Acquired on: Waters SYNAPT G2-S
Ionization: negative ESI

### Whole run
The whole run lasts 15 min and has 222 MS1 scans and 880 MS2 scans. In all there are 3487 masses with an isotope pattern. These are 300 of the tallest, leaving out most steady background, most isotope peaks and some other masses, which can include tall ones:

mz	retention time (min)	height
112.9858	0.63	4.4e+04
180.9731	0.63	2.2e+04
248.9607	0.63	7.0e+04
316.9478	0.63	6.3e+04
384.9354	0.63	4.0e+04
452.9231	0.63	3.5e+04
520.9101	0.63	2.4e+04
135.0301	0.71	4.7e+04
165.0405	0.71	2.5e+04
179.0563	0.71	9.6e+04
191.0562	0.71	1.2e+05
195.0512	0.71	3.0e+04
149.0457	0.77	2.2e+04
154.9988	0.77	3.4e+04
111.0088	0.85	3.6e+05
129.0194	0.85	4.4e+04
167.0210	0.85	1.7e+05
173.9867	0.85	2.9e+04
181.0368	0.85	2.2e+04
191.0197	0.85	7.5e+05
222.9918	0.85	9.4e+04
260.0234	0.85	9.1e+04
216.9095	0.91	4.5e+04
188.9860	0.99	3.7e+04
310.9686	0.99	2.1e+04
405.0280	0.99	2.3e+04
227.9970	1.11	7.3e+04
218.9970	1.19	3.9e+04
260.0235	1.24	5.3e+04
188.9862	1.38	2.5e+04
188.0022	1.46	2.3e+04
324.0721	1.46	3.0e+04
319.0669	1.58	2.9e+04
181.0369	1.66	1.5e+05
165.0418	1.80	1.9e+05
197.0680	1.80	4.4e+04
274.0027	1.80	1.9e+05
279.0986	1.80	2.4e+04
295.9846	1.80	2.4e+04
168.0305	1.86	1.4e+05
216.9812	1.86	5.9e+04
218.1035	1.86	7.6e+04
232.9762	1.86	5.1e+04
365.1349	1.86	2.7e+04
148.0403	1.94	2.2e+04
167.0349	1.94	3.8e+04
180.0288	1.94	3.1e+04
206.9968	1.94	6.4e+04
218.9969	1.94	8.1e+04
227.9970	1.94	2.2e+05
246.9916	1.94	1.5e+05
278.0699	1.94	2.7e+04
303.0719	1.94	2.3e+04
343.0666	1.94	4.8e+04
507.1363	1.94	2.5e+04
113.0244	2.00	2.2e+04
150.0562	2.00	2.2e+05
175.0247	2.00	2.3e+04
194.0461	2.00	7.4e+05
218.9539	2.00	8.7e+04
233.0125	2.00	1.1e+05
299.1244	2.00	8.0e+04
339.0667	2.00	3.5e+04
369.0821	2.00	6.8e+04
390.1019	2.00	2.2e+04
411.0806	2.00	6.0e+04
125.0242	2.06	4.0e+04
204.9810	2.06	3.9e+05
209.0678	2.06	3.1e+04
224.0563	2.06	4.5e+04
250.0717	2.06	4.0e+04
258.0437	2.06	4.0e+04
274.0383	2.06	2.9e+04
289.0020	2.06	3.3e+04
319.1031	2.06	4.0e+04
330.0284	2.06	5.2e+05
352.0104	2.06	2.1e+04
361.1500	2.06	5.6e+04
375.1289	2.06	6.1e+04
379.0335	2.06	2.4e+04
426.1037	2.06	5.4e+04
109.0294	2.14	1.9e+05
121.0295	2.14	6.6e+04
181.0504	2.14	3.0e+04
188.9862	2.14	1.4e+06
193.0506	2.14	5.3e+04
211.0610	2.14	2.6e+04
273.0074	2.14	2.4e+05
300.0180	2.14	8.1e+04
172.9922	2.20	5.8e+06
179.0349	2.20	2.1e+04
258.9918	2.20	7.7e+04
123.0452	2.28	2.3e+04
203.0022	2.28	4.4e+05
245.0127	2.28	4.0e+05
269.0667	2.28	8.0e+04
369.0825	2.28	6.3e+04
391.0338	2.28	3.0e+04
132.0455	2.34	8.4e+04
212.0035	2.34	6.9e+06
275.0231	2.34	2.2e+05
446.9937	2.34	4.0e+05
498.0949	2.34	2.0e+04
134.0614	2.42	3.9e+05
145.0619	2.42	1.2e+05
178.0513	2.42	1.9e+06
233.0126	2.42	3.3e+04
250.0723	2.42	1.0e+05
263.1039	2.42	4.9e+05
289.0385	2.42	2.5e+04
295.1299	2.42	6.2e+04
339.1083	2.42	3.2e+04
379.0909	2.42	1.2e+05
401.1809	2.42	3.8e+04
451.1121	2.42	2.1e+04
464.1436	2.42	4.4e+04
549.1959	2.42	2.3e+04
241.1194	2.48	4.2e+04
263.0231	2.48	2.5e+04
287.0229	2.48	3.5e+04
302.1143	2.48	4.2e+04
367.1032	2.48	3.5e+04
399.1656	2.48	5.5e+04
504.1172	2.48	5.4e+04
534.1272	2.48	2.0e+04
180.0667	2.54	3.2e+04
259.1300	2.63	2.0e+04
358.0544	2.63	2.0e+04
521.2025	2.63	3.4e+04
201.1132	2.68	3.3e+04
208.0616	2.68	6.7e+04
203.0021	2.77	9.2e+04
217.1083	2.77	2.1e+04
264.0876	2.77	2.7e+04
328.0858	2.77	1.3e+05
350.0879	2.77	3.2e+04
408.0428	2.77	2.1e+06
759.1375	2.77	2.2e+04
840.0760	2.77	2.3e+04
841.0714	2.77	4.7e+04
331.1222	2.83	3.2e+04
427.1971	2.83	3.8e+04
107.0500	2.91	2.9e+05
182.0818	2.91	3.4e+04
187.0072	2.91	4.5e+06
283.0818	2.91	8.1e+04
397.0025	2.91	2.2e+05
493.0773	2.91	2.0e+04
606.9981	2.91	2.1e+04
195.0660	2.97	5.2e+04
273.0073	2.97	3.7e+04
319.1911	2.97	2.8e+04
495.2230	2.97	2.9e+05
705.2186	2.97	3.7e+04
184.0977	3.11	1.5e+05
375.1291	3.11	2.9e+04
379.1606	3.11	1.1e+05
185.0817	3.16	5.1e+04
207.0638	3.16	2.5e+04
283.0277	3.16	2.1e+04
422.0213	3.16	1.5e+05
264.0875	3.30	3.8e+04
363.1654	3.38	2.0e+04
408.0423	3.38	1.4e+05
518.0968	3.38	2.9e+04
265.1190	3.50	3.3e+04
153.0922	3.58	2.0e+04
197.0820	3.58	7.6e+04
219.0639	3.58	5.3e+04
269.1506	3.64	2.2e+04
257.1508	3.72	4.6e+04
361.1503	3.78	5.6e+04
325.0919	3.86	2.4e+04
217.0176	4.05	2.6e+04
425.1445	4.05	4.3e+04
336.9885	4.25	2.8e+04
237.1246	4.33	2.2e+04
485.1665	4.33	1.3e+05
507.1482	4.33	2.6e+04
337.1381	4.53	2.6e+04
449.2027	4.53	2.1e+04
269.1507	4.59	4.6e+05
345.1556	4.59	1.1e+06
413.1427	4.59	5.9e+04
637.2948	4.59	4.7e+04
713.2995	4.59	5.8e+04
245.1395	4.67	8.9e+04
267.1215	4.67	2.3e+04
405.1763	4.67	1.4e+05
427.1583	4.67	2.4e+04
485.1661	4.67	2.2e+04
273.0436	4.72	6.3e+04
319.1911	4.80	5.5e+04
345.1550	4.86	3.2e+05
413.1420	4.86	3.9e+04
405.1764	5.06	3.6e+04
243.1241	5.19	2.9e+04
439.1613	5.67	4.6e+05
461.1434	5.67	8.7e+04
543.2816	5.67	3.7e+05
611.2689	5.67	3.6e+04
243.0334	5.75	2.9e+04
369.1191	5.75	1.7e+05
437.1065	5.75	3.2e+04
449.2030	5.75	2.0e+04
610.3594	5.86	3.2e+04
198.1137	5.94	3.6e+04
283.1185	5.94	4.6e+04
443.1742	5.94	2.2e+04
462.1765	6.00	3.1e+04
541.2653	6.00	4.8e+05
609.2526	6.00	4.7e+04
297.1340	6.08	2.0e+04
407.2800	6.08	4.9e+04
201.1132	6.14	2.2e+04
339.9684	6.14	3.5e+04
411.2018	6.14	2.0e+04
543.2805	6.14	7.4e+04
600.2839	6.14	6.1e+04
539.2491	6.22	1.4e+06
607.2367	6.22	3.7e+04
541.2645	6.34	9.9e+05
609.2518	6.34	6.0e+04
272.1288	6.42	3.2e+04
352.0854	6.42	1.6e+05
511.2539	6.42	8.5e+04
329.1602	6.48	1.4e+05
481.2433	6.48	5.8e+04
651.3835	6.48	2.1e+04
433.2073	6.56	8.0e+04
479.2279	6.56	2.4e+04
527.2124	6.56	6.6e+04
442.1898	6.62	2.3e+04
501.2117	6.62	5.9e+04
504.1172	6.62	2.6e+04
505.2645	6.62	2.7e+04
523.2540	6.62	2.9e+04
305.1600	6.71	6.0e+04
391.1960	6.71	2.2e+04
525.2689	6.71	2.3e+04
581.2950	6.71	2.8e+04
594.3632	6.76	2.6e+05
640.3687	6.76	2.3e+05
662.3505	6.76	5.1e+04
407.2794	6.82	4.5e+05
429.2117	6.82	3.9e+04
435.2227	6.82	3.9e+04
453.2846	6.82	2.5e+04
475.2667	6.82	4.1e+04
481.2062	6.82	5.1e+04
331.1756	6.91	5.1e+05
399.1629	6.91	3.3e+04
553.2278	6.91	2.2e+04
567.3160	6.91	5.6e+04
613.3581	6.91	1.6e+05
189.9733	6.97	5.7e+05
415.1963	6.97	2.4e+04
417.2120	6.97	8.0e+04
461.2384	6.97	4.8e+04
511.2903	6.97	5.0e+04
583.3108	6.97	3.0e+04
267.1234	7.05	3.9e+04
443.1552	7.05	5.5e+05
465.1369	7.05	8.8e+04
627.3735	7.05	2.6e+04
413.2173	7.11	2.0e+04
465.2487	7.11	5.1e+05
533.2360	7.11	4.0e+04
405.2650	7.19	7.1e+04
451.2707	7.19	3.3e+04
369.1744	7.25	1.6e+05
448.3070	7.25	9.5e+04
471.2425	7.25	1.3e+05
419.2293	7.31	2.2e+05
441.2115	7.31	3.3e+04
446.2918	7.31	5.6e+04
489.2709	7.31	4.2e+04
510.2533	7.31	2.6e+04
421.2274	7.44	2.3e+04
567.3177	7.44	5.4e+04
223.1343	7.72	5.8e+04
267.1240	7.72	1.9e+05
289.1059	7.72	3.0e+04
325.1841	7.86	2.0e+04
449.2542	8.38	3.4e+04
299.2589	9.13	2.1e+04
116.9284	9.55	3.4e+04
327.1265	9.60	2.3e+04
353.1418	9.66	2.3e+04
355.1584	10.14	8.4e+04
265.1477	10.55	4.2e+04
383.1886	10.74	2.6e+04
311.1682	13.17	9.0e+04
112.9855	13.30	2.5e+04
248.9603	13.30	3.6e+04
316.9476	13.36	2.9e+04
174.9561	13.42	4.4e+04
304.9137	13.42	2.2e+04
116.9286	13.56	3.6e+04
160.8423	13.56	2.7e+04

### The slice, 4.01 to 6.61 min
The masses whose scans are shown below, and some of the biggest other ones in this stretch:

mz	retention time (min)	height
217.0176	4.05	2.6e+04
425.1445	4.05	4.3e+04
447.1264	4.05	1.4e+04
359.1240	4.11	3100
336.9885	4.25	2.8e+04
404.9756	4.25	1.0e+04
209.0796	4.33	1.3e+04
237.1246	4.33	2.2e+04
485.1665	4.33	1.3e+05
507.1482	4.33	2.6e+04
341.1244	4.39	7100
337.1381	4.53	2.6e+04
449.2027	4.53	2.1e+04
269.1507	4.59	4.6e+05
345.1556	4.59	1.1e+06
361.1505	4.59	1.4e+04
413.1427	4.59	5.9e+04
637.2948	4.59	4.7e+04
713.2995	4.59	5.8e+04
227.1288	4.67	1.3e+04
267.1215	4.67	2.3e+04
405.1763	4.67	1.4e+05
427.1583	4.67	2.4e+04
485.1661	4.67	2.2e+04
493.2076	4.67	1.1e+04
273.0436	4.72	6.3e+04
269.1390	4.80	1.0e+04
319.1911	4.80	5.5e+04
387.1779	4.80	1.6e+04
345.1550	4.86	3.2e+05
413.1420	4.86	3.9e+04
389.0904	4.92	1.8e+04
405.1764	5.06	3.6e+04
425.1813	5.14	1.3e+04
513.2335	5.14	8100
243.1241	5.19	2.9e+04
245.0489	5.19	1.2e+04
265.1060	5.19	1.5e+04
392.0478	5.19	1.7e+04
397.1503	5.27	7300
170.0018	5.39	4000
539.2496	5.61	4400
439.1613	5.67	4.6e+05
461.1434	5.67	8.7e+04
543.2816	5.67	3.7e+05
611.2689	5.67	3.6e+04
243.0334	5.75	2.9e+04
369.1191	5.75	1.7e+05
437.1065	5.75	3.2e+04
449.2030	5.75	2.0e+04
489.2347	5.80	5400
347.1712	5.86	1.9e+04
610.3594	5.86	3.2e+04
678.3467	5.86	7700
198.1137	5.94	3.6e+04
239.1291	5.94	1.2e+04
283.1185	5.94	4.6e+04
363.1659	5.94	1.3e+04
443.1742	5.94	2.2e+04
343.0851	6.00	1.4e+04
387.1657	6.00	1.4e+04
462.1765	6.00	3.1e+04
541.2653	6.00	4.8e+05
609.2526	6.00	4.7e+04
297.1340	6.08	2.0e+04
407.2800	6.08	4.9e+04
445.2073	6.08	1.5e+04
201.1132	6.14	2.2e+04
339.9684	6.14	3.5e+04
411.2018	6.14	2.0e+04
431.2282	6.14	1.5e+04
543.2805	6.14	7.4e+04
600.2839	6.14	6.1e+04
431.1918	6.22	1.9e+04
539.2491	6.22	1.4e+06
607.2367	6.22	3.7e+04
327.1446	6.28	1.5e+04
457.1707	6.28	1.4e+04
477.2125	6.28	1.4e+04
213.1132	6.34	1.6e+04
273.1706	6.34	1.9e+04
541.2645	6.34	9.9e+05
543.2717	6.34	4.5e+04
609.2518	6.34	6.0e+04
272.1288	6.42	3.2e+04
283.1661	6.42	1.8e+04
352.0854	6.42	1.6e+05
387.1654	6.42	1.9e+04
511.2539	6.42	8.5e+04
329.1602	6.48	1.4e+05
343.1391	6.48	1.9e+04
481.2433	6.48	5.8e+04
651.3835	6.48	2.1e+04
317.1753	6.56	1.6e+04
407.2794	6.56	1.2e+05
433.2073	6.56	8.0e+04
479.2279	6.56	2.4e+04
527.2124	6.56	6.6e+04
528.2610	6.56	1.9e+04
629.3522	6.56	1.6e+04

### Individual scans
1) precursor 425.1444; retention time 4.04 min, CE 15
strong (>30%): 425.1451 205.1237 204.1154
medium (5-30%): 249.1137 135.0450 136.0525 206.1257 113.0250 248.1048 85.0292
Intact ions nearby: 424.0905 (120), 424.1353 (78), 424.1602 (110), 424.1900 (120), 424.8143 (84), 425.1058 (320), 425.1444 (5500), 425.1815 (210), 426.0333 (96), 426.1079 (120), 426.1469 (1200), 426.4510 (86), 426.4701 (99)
Likely formula C20H26O10 ([M-H]-, ion C20H25O10-). Likely class: Organooxygen compounds.
Candidates for C20H26O10 [M-H]-, with the chance of each: delta-CEHC glucuronide, Cc1cc(OC2OC(C(=O)O)C(O)C(O)C2O)cc2c1OC(C)(CCC(=O)O)CC2 (43%); CC(=CCC(=O)O)CCc1cc(O)c(C)cc1OC1OC(C(=O)O)C(O)C(O)C1O (in silico) (4%); not listed (53%)
Peaks: 85.0292 C4H5O2-; 113.0250 C5H5O3-; 135.0450 C8H7O2-; 205.1237 C13H17O2-; 249.1137 C14H17O4-; 425.1451 C20H25O10- precursor

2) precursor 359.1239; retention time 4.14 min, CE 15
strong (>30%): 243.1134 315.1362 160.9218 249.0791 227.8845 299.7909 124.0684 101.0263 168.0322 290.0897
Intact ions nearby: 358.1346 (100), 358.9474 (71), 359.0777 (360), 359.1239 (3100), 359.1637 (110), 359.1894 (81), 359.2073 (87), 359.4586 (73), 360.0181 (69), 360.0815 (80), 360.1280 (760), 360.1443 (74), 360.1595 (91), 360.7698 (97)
Losses from the precursor: CO2 to 315.1362.

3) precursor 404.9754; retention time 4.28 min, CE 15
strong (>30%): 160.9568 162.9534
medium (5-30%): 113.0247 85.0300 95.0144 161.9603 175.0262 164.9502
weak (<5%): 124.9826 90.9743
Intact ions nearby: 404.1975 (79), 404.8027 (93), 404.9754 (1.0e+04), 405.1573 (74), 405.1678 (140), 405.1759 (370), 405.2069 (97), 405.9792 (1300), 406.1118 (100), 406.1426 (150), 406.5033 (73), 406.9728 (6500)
Unassigned.

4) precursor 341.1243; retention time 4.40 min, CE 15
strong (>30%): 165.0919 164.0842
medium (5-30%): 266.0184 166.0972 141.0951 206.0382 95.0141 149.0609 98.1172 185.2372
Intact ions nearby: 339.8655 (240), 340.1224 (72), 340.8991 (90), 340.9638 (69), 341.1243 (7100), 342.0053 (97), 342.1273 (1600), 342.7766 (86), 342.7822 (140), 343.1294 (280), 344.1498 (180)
Tentative composition C16H21O8-.
Peaks: 95.0141 C5H3O2-; 149.0609 C9H9O2-; 165.0919 C10H13O2-

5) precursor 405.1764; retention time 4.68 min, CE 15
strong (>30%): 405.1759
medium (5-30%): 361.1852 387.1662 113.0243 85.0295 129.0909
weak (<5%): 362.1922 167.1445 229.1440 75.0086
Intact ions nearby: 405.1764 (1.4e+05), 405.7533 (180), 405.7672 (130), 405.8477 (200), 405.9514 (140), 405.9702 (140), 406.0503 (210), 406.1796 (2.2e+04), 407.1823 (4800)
Tentative composition C18H29O10-.
Peaks: 75.0086 C2H3O3-; 85.0295 C4H5O2-; 113.0243 C5H5O3-; 129.0909 C7H13O2-; 167.1445 C11H19O-; 229.1440 C12H21O4-; 361.1852 C17H29O8- (CO2 lost); 387.1662 C18H27O9- (H2O lost); 405.1759 C18H29O10- precursor

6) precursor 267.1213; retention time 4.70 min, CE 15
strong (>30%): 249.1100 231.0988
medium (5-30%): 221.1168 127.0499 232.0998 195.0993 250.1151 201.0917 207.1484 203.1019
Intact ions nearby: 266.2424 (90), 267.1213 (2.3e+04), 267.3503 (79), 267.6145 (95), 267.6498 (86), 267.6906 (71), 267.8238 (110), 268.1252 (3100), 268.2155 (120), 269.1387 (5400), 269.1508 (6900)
Composition C12H20NaO5-; not identified further. Another ion of the same compound would help confirm this.
Peaks: 195.0993 C9H16NaO3- (C3H4O2 lost); 221.1168 C11H18NaO3- (CH2O2 lost); 249.1100 C12H18NaO4- (H2O lost)

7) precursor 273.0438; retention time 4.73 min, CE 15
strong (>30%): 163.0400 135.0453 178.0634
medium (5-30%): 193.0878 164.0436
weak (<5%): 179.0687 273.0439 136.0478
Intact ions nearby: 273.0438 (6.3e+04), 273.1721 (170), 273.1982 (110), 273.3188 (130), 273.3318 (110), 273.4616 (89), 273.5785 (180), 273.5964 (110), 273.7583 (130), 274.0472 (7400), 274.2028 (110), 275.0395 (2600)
Likely formula C11H14O6S ([M-H]-, ion C11H13O6S-). Likely class: Organic sulfuric acids and derivatives.
Peaks: 135.0453 C8H7O2-; 163.0400 C9H7O3-; 193.0878 C11H13O3- (SO3 lost); 273.0439 C11H13O6S- precursor

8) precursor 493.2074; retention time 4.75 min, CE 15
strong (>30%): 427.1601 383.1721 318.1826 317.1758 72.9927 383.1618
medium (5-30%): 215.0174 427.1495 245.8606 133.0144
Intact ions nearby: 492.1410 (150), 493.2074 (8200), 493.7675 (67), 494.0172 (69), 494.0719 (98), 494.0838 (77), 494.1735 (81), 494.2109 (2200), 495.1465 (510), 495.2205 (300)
Tentative composition C25H33O10-. This scan alone may not settle the call.
Peaks: 72.9927 C2HO3-; 133.0144 C4H5O5-; 317.1758 C19H25O4-; 383.1721 C19H27O8-; 427.1601 C20H27O10- (C5H6 lost)

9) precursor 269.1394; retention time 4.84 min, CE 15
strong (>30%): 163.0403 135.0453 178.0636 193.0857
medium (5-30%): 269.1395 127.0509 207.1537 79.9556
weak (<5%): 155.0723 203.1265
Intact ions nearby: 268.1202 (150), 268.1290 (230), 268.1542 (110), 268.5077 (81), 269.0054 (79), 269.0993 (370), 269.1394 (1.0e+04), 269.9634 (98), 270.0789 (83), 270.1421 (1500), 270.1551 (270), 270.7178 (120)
Tentative formulas, best first: C14H21O5- 0.48.

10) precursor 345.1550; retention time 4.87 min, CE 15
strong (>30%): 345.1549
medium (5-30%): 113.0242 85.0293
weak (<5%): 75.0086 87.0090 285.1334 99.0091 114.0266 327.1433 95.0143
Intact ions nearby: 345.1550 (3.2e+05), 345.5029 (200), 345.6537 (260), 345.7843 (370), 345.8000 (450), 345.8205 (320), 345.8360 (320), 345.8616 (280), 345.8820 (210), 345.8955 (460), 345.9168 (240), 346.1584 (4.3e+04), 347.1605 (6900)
Composition C16H25O8-; not identified further.
Peaks: 75.0086 C2H3O3-; 85.0293 C4H5O2-; 87.0090 C3H3O3-; 95.0143 C5H3O2-; 99.0091 C4H3O3-; 113.0242 C5H5O3-; 285.1334 C14H21O6- (C2H4O2 lost); 327.1433 C16H23O7- (H2O lost); 345.1549 C16H25O8- precursor

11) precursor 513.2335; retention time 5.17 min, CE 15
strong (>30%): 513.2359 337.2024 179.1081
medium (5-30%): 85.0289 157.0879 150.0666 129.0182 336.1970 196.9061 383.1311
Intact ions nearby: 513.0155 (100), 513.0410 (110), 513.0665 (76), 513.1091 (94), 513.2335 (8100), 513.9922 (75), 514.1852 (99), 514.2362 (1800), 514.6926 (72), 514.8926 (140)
Losses from the precursor: C6H8O6 to 337.2024.

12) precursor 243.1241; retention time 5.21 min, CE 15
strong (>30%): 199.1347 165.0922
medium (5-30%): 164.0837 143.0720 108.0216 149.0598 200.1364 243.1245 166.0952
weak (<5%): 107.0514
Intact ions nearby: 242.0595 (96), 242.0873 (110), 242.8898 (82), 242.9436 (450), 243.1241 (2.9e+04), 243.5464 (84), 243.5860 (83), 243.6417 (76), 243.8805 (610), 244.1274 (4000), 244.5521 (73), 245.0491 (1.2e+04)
Composition C12H19O5-; not identified further.
Peaks: 107.0514 C7H7O-; 143.0720 C7H11O3-; 149.0598 C9H9O2-; 165.0922 C10H13O2- (C2H6O3 lost); 199.1347 C11H19O3- (CO2 lost); 243.1245 C12H19O5- precursor

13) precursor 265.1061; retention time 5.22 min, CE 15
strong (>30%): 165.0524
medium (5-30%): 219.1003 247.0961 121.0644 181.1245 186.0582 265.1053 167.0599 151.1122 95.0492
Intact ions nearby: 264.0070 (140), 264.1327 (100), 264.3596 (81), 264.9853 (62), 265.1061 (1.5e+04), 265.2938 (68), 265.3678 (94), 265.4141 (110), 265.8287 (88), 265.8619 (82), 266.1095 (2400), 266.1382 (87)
Composition C12H18NaO5-; not identified further. Another ion of the same compound would help confirm this.
Peaks: 121.0644 C6H10NaO-; 151.1122 C10H15O-; 165.0524 C7H10NaO3-; 181.1245 C11H17O2- (CHNaO3 lost); 219.1003 C11H16NaO3- (CH2O2 lost); 247.0961 C12H16NaO4- (H2O lost); 265.1053 C12H18NaO5- precursor

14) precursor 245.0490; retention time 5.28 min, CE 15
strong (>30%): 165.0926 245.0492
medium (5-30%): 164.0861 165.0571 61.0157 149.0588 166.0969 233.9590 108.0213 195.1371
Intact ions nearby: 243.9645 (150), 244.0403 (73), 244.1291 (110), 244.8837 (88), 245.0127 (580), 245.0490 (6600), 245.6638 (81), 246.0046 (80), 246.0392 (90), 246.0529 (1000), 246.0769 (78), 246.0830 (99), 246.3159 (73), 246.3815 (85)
Likely formula C10H14O5S ([M-H]-, ion C10H13O5S-).
Peaks: 165.0571 C9H9O3- (CH4O2S lost); 165.0926 C10H13O2- (SO3 lost); 245.0492 C10H13O5S- precursor

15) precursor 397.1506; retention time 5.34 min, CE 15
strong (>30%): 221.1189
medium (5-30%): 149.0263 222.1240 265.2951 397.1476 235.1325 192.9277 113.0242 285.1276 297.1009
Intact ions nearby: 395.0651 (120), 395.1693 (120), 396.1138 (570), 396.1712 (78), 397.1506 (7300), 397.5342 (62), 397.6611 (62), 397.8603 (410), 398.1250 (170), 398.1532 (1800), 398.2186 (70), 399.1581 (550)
Tentative composition C19H25O9-.
Peaks: 113.0242 C5H5O3-; 221.1189 C13H17O3-; 235.1325 C14H19O3-; 297.1009 C14H17O7-; 397.1476 C19H25O9- precursor

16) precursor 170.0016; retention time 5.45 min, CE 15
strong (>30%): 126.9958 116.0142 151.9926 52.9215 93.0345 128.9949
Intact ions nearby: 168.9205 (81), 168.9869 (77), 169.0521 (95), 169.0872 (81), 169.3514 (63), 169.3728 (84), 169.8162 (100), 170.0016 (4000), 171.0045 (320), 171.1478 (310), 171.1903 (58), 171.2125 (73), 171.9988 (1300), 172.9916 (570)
Likely formula C7H6ClNO2 ([M-H]-, ion C7H5ClNO2-).
Candidates for C7H6ClNO2 [M-H]-, with the chance of each: 5-chloro-2-hydroxybenzamide, NC(=O)c1cc(Cl)ccc1O (20%); 4-chloro-2-hydroxybenzamide, NC(=O)c1ccc(Cl)cc1O (9%); not listed (71%)
Peaks: 93.0345 C6H5O- (CClNO lost); 126.9958 C6H4ClO- (HNCO lost)

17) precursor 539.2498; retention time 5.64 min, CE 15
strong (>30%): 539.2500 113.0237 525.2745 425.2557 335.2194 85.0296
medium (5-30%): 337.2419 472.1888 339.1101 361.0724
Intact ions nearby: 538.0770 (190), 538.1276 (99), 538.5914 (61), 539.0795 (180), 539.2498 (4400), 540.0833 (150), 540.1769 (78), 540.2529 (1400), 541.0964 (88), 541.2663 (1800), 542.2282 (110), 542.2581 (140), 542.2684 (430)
Tentative composition C27H39O11-.

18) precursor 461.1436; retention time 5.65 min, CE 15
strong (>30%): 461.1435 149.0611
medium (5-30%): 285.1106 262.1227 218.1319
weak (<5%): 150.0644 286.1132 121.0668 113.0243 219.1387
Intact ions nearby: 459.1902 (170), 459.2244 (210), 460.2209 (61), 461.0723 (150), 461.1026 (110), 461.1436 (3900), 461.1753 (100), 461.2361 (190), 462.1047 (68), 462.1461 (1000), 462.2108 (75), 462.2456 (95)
Tentatively gamma-CEHC glucuronide, Cc1c(OC2OC(C(=O)O)C(O)C(O)C2O)cc2c(c1C)OC(C)(CCC(=O)O)CC2 or a related isomer (C21H28O10, [M+Na-2H]-). Another ion of the same compound would help confirm this.
Peaks: 113.0243 C5H5O3-; 121.0668 C8H9O-; 149.0611 C9H9O2-; 285.1106 C15H18NaO4-; 461.1435 C21H26NaO10- precursor

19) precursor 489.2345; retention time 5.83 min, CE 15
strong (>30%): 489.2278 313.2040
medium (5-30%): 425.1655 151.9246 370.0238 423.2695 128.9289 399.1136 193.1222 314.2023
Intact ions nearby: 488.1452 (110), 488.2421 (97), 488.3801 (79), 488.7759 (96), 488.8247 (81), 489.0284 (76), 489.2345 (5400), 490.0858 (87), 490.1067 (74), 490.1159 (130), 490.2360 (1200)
Losses from the precursor: C6H8O6 to 313.2040.

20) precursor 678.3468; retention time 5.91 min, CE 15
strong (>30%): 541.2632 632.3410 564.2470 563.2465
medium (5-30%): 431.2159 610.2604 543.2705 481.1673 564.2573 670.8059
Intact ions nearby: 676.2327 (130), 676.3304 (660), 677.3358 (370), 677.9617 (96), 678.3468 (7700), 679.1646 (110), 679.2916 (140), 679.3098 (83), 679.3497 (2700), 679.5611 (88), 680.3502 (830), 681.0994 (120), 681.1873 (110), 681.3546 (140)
Tentative composition C33H53NNaO12-. Another ion of the same compound would help confirm this.
Peaks: 431.2159 C17H35O12-; 481.1673 C21H30NaO11-; 563.2465 C27H40NaO11-; 564.2470 C26H39NNaO11-; 632.3410 C32H51NNaO10- (CH2O2 lost)

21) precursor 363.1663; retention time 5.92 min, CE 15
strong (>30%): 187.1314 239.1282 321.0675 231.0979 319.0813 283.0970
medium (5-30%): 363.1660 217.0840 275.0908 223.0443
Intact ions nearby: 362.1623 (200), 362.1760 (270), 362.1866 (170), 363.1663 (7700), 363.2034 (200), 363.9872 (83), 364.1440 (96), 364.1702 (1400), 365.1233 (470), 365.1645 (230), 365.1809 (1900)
Unassigned.

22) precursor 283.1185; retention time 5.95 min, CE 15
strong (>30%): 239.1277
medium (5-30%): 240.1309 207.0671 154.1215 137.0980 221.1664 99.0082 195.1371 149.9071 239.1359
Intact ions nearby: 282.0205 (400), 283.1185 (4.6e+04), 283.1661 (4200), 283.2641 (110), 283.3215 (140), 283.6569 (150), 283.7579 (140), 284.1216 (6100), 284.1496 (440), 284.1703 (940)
Tentative composition C14H19O6-.
Peaks: 99.0082 C4H3O3-; 137.0980 C9H13O-; 207.0671 C11H11O4- (C3H8O2 lost); 239.1277 C13H19O4- (CO2 lost)

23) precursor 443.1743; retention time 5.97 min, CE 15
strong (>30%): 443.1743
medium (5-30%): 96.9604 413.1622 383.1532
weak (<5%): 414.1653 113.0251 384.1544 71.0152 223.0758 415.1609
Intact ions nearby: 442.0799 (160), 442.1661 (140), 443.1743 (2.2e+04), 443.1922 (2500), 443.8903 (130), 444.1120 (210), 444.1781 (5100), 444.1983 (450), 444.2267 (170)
Losses from the precursor: CH2O to 413.1622, C2H4O2 to 383.1532. Tentative formulas, best first: C22H27N4O4S- 0.16.

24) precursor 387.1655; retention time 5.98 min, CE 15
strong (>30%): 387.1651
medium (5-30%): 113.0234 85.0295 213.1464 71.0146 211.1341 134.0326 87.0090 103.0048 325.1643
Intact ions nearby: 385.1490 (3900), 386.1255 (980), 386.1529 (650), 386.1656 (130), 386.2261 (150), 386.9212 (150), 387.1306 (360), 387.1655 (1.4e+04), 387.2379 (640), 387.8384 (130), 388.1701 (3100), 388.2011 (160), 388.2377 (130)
Tentative composition C18H27O9-.

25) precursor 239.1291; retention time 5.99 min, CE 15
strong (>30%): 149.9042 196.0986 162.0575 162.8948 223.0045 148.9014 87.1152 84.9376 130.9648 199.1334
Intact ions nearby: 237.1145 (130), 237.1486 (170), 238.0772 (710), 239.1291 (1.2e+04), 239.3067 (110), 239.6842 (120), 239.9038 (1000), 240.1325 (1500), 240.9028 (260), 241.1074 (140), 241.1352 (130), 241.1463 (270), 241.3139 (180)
Comes out with scan 22, whose fragments include this mass, so it may be a piece formed before the scan. From this scan alone: Tentative composition C13H19O4-. This scan alone may not settle the call. Some main peaks are unassigned, so the spectrum may be mixed.

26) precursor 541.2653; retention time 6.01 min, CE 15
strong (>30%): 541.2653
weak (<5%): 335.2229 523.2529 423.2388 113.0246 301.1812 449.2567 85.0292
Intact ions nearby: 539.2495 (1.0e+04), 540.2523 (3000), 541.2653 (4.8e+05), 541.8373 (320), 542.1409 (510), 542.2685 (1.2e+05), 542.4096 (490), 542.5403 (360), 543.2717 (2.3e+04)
Tentative composition C27H41O11-. This scan alone may not settle the call.
Peaks: 85.0292 C4H5O2-; 113.0246 C5H5O3-; 301.1812 C19H25O3-; 335.2229 C20H31O4-; 423.2388 C23H35O7-; 449.2567 C25H37O7- (C2H4O4 lost); 523.2529 C27H39O10- (H2O lost); 541.2653 C27H41O11- precursor

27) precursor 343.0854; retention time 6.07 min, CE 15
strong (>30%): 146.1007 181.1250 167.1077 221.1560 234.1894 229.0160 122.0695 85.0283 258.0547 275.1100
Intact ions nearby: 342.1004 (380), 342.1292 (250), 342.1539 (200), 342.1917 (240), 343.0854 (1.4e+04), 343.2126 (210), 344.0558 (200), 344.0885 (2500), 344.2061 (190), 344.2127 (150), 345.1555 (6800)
Composition C15H19O7S-; not identified further. This scan alone may not settle the call.

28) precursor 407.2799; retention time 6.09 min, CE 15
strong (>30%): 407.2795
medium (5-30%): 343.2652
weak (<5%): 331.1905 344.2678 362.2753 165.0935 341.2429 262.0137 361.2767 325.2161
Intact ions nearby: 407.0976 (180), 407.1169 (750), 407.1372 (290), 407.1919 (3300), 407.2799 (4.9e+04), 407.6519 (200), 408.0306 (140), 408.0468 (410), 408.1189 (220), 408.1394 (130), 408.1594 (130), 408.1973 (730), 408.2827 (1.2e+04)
Tentative composition C24H39O5-. Likely class: Steroids and steroid derivatives.
Peaks: 165.0935 C10H13O2-; 325.2161 C22H29O2-; 343.2652 C23H35O2- (CH2O2 + H2O lost); 361.2767 C23H37O3- (CH2O2 lost); 407.2795 C24H39O5- precursor

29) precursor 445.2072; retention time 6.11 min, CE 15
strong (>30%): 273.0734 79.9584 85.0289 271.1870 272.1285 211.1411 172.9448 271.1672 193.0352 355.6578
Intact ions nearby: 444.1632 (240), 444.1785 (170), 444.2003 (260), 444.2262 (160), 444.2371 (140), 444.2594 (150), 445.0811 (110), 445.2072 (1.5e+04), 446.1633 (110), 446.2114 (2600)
Tentative composition C21H33O10-. This scan alone may not settle the call. Some main peaks are unassigned, so the spectrum may be mixed.

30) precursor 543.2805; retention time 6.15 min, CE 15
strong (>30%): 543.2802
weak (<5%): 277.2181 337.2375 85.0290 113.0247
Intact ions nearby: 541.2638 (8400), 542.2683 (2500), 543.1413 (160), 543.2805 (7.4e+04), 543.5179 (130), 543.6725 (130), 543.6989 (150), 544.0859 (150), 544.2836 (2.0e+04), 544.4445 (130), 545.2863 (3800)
Tentative composition C27H43O11-.
Peaks: 85.0290 C4H5O2-; 113.0247 C5H5O3-; 277.2181 C18H29O2-; 337.2375 C20H33O4-; 543.2802 C27H43O11- precursor

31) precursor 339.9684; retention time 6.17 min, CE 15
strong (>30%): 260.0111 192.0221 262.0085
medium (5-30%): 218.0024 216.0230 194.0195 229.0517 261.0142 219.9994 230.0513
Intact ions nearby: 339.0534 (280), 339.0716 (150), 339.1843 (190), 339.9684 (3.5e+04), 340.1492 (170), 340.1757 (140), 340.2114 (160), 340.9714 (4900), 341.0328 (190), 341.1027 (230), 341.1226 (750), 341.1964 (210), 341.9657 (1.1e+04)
Tentative composition C13H7ClNO6S-.
Peaks: 192.0221 C10H7ClNO-; 216.0230 C12H7ClNO-; 218.0024 C11H5ClNO2-; 260.0111 C13H7ClNO3- (SO3 lost)

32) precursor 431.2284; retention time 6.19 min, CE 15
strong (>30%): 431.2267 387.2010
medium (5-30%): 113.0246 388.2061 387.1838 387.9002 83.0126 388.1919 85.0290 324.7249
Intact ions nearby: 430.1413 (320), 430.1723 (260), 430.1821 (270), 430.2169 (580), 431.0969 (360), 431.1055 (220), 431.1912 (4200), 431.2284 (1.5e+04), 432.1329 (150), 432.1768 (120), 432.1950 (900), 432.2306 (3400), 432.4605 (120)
Tentative composition C21H35O9-. This scan alone may not settle the call.
Peaks: 83.0126 C4H3O2-; 85.0290 C4H5O2-; 113.0246 C5H5O3-; 387.2010 C19H31O8- (C2H4O lost); 431.2267 C21H35O9- precursor

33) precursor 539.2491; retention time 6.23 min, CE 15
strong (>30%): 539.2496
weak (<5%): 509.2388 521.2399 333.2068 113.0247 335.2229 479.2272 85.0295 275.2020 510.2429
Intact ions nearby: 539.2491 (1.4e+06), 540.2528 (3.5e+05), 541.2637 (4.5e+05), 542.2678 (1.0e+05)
Tentative composition C27H39O11-. Another ion of the same compound would help confirm this.
Peaks: 85.0295 C4H5O2-; 113.0247 C5H5O3-; 275.2020 C18H27O2-; 333.2068 C20H29O4-; 335.2229 C20H31O4-; 479.2272 C25H35O9- (C2H4O2 lost); 509.2388 C26H37O10- (CH2O lost); 521.2399 C27H37O10- (H2O lost); 539.2496 C27H39O11- precursor

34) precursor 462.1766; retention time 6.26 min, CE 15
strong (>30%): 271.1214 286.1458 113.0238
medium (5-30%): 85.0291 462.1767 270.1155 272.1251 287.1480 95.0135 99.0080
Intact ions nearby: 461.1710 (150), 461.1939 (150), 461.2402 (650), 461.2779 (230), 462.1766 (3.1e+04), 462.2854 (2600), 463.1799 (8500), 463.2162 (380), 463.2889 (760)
Tentative composition C23H28NO9-.
Peaks: 85.0291 C4H5O2-; 95.0135 C5H3O2-; 99.0080 C4H3O3-; 113.0238 C5H5O3-; 270.1155 C16H16NO3-; 286.1458 C17H20NO3-; 462.1767 C23H28NO9- precursor

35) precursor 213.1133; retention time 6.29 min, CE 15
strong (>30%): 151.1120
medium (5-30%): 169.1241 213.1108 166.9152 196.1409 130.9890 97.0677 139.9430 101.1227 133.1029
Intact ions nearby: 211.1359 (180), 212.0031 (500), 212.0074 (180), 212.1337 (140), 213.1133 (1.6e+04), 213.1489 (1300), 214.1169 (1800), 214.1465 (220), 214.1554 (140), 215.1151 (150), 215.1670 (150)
Composition C11H17O4-; not identified further.
Peaks: 133.1029 C10H13- (CH4O4 lost); 151.1120 C10H15O- (CH2O3 lost); 169.1241 C10H17O2- (CO2 lost)

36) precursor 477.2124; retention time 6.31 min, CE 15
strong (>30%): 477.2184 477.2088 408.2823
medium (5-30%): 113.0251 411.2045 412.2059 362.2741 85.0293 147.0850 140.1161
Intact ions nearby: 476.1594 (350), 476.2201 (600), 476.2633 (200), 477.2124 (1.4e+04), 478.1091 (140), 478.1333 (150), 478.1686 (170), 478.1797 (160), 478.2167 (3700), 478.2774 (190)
No confident match or formula.

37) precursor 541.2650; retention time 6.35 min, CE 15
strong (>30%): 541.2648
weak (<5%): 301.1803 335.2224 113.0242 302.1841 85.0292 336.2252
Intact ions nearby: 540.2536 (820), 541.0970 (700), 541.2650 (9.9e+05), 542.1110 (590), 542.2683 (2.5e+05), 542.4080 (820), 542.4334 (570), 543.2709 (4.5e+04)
Likely formula C25H38O9 ([M+CH3COO]-, ion C27H41O11-). Another ion of the same compound would help confirm this.
Peaks: 85.0292 C4H5O2-; 113.0242 C5H5O3-; 301.1803 C19H25O3-; 335.2224 C20H31O4-; 541.2648 C27H41O11- precursor

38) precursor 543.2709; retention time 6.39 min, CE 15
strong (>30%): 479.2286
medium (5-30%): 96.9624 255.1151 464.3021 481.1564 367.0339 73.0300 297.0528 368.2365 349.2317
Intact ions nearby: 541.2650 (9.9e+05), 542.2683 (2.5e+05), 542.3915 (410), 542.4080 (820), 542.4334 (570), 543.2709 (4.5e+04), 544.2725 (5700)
No annotation.

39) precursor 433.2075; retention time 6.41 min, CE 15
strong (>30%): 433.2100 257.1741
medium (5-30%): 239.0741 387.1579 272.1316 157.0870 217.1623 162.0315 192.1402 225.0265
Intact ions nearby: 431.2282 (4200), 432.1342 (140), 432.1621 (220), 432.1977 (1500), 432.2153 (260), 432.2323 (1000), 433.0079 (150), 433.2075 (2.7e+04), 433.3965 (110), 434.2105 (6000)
Composition C20H33O10-; not identified further. This scan alone may not settle the call.

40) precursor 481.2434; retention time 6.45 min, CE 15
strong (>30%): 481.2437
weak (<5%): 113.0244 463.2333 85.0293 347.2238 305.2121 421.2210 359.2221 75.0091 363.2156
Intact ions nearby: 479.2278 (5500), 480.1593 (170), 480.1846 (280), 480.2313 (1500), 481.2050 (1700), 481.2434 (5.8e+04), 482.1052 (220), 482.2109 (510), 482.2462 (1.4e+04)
Composition C25H37O9-; not identified further.
Peaks: 75.0091 C2H3O3-; 85.0293 C4H5O2-; 113.0244 C5H5O3-; 305.2121 C19H29O3-; 347.2238 C21H31O4-; 359.2221 C22H31O4-; 363.2156 C21H31O5-; 421.2210 C23H33O7- (C2H4O2 lost); 463.2333 C25H35O8- (H2O lost); 481.2437 C25H37O9- precursor

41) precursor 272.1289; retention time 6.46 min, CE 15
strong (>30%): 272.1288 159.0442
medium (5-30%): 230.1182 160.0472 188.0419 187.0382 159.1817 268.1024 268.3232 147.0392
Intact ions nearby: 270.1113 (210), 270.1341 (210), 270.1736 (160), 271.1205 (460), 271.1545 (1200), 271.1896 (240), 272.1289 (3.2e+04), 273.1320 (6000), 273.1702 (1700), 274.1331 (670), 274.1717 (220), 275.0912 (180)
Tentative composition C16H18NO3-.

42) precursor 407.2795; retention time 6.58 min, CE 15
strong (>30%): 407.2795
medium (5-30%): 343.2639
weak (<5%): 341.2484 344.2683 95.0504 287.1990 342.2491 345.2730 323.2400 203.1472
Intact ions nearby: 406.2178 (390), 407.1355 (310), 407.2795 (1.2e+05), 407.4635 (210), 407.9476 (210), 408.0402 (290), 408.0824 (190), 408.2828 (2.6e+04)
Composition C24H39O5-; not identified further. Likely class: Steroids and steroid derivatives.
Peaks: 95.0504 C6H7O-; 323.2400 C23H31O-; 341.2484 C23H33O2-; 343.2639 C23H35O2- (CH2O2 + H2O lost); 407.2795 C24H39O5- precursor

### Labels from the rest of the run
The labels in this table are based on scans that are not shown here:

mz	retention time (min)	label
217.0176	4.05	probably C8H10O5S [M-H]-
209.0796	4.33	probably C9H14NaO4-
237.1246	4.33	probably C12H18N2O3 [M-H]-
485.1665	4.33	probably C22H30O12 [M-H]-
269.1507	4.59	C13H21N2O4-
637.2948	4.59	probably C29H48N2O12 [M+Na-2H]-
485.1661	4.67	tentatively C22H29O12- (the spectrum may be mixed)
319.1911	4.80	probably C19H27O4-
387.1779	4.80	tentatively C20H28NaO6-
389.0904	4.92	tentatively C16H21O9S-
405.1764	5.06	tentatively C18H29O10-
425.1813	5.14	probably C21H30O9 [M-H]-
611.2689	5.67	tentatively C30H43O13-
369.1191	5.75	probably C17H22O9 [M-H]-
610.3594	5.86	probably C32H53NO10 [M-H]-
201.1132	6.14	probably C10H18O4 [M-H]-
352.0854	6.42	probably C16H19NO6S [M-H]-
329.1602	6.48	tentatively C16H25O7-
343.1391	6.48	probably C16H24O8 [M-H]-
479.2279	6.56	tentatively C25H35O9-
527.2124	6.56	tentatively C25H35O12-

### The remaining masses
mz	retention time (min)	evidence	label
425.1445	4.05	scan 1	probably C20H26O10 [M-H]-
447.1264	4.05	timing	probably [M+Na-2H]- of the molecule that gives 425.1445 (C20H26O10)
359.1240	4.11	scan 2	unassigned
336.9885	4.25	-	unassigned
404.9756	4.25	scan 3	unassigned
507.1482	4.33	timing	probably [M+Na-2H]- of the molecule that gives 485.1665 (C22H30O12)
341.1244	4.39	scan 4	tentatively C16H21O8-
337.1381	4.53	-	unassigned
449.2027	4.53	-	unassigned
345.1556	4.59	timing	probably [M-H]- of the molecule that gives 405.1763 (tentatively C16H26O8)
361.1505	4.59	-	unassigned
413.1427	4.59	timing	probably [M-H+HCOONa]- of the molecule that gives 405.1763 (tentatively C16H26O8)
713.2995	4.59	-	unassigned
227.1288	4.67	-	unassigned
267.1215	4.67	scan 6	probably C12H20NaO5-
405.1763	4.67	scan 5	tentatively C18H29O10-, which with 345.1556, 413.1427 and 427.1583 fits [M+CH3COO]- of C16H26O8
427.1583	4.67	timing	probably [M-H+CH3COONa]- of the molecule that gives 405.1763 (tentatively C16H26O8)
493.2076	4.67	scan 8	tentatively C25H33O10-
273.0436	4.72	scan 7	probably C11H14O6S [M-H]-
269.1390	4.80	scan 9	unassigned
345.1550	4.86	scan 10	C16H25O8-
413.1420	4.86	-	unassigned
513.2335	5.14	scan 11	unassigned
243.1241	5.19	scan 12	C12H19O5-
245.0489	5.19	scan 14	probably C10H14O5S [M-H]-
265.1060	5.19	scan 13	probably C12H18NaO5-
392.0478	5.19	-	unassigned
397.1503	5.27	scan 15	tentatively C19H25O9-
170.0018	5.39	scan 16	probably C7H6ClNO2 [M-H]-
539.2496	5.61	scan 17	tentatively C27H39O11-
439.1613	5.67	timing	probably [M-H]- of the molecule that gives 461.1434 (tentatively gamma-CEHC glucuronide or an isomer)
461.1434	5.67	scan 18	tentatively gamma-CEHC glucuronide or an isomer, C21H28O10 [M+Na-2H]-
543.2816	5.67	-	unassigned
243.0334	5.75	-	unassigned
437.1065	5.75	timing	probably [M-H+HCOONa]- of the molecule that gives 369.1191 (C17H22O9)
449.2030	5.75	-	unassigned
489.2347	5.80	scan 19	unassigned
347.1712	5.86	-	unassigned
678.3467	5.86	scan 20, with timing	probably [M-H+HCOONa]- of the molecule that gives 610.3594 (C32H53NO10)
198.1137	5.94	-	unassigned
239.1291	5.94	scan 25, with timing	C13H19O4-, probably an in-source fragment of the molecule that gives 283.1185 (tentatively C14H19O6-)
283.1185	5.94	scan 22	tentatively C14H19O6-
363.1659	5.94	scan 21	unassigned
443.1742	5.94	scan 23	unassigned
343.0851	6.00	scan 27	probably C15H19O7S-
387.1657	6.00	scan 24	tentatively C18H27O9-
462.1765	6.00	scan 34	tentatively C23H28NO9-
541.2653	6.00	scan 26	tentatively C27H41O11-
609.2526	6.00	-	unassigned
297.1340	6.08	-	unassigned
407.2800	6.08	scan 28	tentatively C24H39O5-
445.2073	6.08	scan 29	tentatively C21H33O10- (the spectrum may be mixed)
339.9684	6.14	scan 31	tentatively C13H7ClNO6S-
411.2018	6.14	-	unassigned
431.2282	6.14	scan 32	tentatively C21H35O9-
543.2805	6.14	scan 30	tentatively C27H43O11-
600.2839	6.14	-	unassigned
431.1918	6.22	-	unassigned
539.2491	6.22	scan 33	tentatively C27H39O11-
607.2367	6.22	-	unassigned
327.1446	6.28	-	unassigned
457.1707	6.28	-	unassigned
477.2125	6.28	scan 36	unassigned
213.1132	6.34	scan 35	C11H17O4-
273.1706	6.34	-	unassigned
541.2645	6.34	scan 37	probably C25H38O9 [M+CH3COO]-
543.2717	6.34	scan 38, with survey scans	probably an isotope peak of 541.2645
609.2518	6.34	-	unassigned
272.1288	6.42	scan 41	tentatively C16H18NO3-
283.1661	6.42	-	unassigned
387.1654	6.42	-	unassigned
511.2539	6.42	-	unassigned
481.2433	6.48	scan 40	C25H37O9-
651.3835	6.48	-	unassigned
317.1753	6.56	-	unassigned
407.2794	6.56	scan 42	C24H39O5-
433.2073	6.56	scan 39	probably C20H33O10-
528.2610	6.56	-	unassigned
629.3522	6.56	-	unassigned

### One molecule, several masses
- At 4.05 min, 2 masses probably come from one molecule, C20H26O10: 425.1445 [M-H]- and 447.1264 [M+Na-2H]-.
- At 4.33 min, 2 masses probably come from one molecule, C22H30O12: 485.1665 [M-H]- and 507.1482 [M+Na-2H]-.
- At 4.67 min, 4 masses probably come from one molecule, C16H26O8: 405.1763 [M+CH3COO]-, 345.1556 [M-H]-, 413.1427 [M-H+HCOONa]- and 427.1583 [M-H+CH3COONa]-.
- At 5.67 min, 2 masses probably come from one molecule, tentatively gamma-CEHC glucuronide or an isomer (C21H28O10): 461.1434 [M+Na-2H]- and 439.1613 [M-H]-.
- At 5.75 min, 2 masses probably come from one molecule, C17H22O9: 369.1191 [M-H]- and 437.1065 [M-H+HCOONa]-.
- At 5.86 min, 2 masses probably come from one molecule, C32H53NO10: 610.3594 [M-H]- and 678.3467 [M-H+HCOONa]-.